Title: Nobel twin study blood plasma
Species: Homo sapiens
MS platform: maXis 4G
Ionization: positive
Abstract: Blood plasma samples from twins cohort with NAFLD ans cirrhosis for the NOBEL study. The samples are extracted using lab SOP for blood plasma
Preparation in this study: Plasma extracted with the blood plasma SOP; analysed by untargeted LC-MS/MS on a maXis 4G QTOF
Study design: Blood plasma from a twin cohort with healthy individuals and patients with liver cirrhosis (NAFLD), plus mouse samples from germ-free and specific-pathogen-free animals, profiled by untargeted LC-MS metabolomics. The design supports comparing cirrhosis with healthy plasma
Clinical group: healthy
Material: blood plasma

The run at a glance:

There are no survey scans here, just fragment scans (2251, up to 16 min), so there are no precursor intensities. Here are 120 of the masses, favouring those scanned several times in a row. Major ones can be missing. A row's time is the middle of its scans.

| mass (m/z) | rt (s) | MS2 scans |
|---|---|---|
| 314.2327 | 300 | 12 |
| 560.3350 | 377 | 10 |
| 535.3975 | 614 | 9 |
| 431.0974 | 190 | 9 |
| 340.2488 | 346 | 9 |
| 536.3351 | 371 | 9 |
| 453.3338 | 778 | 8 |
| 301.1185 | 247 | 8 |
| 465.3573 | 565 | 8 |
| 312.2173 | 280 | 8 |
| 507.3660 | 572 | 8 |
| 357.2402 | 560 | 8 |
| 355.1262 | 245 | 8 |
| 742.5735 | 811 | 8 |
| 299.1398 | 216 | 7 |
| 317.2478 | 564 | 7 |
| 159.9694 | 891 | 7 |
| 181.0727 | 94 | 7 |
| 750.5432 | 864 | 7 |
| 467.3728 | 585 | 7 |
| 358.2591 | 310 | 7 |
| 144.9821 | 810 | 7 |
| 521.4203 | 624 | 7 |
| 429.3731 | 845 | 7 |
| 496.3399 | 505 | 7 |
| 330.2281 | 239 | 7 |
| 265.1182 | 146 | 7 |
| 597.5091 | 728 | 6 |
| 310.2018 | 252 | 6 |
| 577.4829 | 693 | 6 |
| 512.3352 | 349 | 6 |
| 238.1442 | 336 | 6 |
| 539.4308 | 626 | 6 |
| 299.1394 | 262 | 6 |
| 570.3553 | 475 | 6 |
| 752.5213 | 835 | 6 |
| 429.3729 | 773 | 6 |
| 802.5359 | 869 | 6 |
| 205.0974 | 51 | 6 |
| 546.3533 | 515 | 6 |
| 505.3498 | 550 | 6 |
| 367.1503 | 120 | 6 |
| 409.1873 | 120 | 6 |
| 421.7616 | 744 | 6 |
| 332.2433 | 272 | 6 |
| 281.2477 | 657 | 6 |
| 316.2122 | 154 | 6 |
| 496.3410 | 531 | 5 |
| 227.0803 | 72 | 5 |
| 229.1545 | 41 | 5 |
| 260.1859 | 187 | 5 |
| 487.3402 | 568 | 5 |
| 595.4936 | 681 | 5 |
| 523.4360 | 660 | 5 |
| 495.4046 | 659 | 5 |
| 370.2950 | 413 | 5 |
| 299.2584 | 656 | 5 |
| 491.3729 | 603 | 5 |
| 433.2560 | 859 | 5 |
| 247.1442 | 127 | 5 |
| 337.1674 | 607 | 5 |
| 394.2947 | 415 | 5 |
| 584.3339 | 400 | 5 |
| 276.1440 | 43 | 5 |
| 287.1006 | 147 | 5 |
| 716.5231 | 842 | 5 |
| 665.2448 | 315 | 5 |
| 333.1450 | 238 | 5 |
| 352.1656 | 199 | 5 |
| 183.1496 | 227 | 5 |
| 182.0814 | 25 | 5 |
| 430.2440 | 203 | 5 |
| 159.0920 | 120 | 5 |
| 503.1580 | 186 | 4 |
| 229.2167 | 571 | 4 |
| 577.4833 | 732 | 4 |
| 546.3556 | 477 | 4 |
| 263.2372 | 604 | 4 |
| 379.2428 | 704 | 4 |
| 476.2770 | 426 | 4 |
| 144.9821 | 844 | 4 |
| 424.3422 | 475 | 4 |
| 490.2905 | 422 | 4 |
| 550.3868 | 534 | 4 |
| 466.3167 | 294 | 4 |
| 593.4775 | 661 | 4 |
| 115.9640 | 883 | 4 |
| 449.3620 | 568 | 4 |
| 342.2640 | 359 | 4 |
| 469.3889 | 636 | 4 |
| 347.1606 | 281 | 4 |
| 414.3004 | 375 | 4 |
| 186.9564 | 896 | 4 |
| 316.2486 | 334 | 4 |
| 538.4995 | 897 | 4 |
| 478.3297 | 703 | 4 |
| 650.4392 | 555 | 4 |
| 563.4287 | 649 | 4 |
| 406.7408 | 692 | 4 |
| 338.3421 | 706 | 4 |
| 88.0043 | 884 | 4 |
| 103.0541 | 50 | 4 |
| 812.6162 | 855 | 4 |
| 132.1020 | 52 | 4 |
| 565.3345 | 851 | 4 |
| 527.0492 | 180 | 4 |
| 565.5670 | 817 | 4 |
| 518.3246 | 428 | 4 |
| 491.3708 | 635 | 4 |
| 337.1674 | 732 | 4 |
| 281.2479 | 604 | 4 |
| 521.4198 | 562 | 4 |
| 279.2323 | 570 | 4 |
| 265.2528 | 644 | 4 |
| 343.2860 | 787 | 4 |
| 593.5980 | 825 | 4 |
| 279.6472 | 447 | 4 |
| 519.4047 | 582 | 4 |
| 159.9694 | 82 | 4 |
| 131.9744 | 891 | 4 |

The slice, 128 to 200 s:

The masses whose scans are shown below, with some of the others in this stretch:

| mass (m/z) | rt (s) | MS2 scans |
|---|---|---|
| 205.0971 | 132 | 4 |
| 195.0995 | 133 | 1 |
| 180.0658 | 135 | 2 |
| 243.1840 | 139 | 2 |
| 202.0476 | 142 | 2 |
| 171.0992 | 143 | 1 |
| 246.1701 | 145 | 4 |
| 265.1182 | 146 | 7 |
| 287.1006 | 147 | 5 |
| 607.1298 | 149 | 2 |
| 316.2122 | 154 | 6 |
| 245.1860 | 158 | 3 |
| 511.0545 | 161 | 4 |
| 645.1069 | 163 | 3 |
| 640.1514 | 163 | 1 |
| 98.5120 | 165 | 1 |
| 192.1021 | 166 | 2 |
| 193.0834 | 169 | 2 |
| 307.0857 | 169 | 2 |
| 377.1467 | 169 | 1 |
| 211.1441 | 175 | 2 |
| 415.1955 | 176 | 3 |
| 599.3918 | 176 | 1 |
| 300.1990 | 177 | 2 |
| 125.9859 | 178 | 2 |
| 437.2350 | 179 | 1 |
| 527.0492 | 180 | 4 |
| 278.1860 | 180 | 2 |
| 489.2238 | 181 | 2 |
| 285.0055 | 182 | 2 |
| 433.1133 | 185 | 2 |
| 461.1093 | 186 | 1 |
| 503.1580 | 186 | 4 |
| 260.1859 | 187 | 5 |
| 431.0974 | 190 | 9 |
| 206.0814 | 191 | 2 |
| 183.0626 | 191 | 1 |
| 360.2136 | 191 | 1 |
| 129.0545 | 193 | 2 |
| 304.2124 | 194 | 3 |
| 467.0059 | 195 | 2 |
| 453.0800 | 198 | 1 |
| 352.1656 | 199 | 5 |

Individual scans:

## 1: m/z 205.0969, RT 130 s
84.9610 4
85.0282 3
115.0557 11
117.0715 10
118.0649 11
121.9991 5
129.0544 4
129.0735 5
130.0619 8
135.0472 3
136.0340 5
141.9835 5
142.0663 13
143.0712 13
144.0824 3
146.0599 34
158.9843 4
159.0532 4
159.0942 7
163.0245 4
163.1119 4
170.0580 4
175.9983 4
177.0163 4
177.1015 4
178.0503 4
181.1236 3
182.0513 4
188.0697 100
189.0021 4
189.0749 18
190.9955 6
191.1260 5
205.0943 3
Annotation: C11H13N2O2+; most likely C11H12N2O2 as [M+H]+. No structure assigned.
Structure candidates for C11H12N2O2 [M+H]+, most likely first:
Tryptophan, NC(Cc1c[nH]c2ccccc12)C(=O)O: 0.26
something else: 0.74
Peak assignments:
118.0649: C8H8N+ loss of C3H5NO2
146.0599: C9H8NO+ loss of C2H5NO
188.0697: C11H10NO2+ loss of NH3

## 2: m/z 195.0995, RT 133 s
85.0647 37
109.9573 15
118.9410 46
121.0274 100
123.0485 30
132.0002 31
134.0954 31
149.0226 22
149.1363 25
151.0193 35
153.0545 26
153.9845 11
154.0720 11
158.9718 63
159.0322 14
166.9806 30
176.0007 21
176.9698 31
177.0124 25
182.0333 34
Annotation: Fragments with one fitting formula: 153.0545 C8H9O3+, 85.0647 C5H9O+.

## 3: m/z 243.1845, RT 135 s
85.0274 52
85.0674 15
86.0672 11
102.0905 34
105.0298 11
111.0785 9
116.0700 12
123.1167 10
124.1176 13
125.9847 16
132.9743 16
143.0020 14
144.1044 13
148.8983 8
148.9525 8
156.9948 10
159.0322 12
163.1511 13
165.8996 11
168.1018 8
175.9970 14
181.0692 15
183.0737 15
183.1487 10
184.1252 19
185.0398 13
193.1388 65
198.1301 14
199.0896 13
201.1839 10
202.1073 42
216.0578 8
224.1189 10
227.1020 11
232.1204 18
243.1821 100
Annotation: Fragments with one fitting formula: 123.1167 C9H15+.

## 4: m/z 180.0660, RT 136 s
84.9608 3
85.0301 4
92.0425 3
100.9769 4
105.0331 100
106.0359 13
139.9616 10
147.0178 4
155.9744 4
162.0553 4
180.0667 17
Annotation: Composition C9H10NO3+; not identified further. A better scan would help confirm this.
Peak assignments:
105.0331: C7H5O+ loss of C2H5NO2
180.0667: C9H10NO3+ (precursor)

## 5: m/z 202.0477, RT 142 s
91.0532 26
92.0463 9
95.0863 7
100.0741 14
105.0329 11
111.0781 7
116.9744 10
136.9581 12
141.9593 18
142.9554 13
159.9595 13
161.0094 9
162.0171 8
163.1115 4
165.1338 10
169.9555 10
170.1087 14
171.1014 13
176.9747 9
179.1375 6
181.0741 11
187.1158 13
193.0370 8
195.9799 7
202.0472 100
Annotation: Composition C9H9NNaO3+; not identified further. Another ion of the same compound would help confirm this.

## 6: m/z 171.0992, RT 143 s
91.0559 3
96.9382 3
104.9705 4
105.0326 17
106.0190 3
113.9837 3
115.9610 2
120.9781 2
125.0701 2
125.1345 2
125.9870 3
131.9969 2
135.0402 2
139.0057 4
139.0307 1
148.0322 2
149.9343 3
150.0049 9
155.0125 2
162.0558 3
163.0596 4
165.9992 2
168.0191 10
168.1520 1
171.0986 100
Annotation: Tentative composition C7H16NaO3+. Another ion of the same compound would help confirm this.

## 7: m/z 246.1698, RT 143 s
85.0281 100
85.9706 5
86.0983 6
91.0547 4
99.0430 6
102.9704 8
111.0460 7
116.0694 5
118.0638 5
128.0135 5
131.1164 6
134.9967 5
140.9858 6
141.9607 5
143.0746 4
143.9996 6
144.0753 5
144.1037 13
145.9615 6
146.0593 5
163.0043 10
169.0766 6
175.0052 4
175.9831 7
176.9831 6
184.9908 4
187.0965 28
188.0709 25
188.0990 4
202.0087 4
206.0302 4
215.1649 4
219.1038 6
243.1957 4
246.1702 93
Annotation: Composition C12H24NO4+; not identified further.
Peak assignments:
85.0281: C4H5O2+
91.0547: C7H7+
99.0430: C5H7O2+
187.0965: C9H15O4+ loss of C3H9N
246.1702: C12H24NO4+ (precursor)

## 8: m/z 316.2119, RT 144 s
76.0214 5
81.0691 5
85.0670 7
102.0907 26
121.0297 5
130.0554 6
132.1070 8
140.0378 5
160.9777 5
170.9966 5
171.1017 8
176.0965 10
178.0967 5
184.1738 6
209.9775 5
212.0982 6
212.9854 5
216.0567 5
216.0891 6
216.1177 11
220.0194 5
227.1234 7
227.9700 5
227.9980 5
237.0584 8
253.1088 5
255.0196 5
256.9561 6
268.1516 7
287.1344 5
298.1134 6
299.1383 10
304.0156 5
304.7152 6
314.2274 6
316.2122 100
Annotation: C16H30NO5+; most likely C16H29NO5 as [M+H]+. No structure assigned.

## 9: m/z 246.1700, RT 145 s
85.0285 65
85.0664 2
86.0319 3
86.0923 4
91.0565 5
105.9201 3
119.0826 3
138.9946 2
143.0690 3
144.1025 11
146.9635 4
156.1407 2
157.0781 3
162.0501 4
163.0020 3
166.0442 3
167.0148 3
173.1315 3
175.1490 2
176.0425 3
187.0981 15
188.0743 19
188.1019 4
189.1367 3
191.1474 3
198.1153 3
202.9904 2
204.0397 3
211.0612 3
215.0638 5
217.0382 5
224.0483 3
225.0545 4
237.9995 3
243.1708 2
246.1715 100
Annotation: Fragments with one fitting formula: 85.0285 C4H5O2+. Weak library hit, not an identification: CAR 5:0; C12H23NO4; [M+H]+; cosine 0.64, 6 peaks.

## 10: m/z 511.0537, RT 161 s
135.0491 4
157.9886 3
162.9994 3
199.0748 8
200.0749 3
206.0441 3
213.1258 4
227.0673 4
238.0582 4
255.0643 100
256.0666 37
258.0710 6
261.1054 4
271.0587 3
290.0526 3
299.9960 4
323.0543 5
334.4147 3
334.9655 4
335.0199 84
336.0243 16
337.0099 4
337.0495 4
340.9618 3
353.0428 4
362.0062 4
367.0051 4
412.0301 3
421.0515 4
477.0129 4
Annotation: C21H19O13S+; most likely C21H18O13S as [M+H]+. No structure assigned.

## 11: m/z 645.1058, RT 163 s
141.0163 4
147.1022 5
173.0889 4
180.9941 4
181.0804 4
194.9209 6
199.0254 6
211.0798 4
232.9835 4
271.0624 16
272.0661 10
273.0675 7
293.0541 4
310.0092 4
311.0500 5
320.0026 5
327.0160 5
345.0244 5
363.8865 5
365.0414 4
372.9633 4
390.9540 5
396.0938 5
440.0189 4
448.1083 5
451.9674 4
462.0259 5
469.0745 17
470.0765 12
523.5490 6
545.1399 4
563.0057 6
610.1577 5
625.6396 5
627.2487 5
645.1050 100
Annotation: Tentative composition C27H26NaO17+.

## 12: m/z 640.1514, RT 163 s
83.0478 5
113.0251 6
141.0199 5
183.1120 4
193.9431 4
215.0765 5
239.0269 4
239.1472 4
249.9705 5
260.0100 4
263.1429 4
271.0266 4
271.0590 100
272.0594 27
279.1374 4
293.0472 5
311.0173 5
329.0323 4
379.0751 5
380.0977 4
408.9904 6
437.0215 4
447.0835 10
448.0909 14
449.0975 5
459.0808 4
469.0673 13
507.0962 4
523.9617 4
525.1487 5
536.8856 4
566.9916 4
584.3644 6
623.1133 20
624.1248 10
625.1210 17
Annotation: C27H30NO17+; most likely C27H26O17 as [M+NH4]+. No structure assigned.
Peak assignments:
215.0765: C6H15O8+
263.1429: C19H19O+
271.0590: C15H11O5+
447.0835: C13H21NO16+•
507.0962: C19H23O16+

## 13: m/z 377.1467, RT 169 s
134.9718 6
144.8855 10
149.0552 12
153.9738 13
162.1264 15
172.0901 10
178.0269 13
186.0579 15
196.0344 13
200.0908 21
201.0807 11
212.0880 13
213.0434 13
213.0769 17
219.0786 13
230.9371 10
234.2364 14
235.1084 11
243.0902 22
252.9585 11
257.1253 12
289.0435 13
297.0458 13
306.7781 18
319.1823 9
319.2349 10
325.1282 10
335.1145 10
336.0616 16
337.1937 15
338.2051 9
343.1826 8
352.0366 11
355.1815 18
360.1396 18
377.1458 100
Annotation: Tentative composition C17H21N4O6+. A better scan would help confirm this.

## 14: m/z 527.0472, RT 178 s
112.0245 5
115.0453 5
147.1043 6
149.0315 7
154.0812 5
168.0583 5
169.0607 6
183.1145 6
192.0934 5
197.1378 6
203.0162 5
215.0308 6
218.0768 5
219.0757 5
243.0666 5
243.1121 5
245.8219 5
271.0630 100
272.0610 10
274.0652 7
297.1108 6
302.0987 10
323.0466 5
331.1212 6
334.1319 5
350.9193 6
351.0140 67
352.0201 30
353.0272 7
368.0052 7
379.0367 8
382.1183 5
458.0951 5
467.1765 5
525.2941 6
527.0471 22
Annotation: Tentative composition C21H19O14S+. A better scan would help confirm this.

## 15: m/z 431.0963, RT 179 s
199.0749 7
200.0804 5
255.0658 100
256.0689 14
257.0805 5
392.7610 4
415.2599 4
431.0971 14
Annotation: Tentative composition C21H19O10+. A better scan would help confirm this.
Peak assignments:
199.0749: C13H11O2+
255.0658: C15H11O4+
257.0805: C15H13O4+
431.0971: C21H19O10+ (precursor)

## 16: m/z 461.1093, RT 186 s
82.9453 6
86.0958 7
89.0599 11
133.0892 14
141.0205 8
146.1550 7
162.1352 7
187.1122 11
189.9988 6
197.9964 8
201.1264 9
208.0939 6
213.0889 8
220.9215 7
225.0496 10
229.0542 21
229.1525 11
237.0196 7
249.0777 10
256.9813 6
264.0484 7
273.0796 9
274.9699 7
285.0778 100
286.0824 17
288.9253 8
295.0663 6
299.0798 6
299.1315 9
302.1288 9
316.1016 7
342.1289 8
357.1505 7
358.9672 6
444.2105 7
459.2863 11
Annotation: Mass differences fit C6H8O6 to 285.0778. Fragments with one fitting formula: 89.0599 C4H9O2+, 86.0958 C5H12N+.

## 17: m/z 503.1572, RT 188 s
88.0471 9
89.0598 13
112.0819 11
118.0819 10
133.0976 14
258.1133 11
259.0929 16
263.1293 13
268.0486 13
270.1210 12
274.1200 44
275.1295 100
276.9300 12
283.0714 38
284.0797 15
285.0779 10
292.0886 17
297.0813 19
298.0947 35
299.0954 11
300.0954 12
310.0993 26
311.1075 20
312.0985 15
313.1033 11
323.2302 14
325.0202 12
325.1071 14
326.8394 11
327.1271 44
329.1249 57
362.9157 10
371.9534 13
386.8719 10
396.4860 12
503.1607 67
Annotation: Fragments with one fitting formula: 133.0976 C5H13N2O2+, 89.0598 C4H9O2+.

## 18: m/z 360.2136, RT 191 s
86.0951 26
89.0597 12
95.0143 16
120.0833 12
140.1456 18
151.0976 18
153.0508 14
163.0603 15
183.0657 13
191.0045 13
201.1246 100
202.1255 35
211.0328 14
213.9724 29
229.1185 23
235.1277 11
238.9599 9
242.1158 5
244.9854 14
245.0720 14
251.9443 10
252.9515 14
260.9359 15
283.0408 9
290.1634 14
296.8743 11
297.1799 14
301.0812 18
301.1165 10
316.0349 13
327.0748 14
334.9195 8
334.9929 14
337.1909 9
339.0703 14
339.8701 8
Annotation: Fragments with one fitting formula: 163.0603 C6H11O5+, 151.0976 C7H11N4+, 89.0597 C4H9O2+. Often a marker: 163.0603 (hexose oxonium); isomers are possible.

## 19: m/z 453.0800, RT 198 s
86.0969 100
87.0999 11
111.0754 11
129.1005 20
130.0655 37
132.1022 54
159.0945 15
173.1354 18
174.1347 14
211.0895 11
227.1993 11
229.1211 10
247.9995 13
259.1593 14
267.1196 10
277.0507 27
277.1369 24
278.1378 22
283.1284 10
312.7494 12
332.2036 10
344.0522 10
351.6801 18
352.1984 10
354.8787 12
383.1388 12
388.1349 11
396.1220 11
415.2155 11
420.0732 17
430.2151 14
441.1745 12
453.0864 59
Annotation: Fragments with one fitting formula: 174.1347 C6H16N5O+, 132.1022 C6H14NO2+, 130.0655 C9H8N+, 86.0969 C5H12N+. Often a marker: 130.0655 (indole methylene), 86.0969 (leucine or isoleucine immonium); isomers are possible.

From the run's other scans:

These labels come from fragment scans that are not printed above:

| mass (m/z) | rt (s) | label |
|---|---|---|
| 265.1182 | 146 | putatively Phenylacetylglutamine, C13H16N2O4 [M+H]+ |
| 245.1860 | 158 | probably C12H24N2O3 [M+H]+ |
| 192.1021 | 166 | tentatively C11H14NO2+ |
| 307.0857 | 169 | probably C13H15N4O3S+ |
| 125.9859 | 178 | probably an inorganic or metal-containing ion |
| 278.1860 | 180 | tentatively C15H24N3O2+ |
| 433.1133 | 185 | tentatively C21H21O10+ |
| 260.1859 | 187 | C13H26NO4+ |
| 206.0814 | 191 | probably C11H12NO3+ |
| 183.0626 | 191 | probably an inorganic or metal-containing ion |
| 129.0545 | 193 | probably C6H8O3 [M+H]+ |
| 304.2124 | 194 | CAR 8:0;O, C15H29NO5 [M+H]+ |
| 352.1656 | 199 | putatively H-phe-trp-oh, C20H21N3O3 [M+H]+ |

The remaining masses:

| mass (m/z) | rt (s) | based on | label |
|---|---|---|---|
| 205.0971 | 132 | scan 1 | probably C11H12N2O2 [M+H]+ |
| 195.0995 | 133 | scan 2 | unknown |
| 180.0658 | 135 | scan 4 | probably C9H10NO3+ |
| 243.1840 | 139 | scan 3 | unknown |
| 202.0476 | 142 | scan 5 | probably C9H9NNaO3+ |
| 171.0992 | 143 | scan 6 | tentatively C7H16NaO3+ |
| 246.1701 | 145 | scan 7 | C12H24NO4+ |
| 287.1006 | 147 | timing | probably [M+Na]+ of the molecule that gives 265.1182 (putatively Phenylacetylglutamine) |
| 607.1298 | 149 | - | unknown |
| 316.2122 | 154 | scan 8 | probably C16H29NO5 [M+H]+ |
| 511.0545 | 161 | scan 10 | probably C21H18O13S [M+H]+ |
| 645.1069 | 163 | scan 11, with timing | probably [M+Na]+ of the molecule that gives 640.1514 (C27H26O17) |
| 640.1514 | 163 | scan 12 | probably C27H26O17 [M+NH4]+ |
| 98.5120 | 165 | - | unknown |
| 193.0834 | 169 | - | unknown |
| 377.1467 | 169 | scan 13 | tentatively C17H21N4O6+ |
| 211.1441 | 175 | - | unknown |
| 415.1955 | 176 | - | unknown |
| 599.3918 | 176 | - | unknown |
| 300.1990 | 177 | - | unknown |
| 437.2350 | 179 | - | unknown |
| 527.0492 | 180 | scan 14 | tentatively C21H19O14S+ |
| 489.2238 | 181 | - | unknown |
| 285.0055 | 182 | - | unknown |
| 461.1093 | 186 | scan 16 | unknown |
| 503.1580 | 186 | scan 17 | unknown |
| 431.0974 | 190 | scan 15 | tentatively C21H19O10+ |
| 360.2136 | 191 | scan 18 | unknown |
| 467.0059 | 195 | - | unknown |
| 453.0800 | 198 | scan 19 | unknown |

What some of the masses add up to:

- At 146 s, 2 masses probably come from one molecule, putatively Phenylacetylglutamine (C13H16N2O4): 265.1182 [M+H]+ and 287.1006 [M+Na]+.
- At 163 s, 2 masses probably come from one molecule, C27H26O17: 640.1514 [M+NH4]+ and 645.1069 [M+Na]+.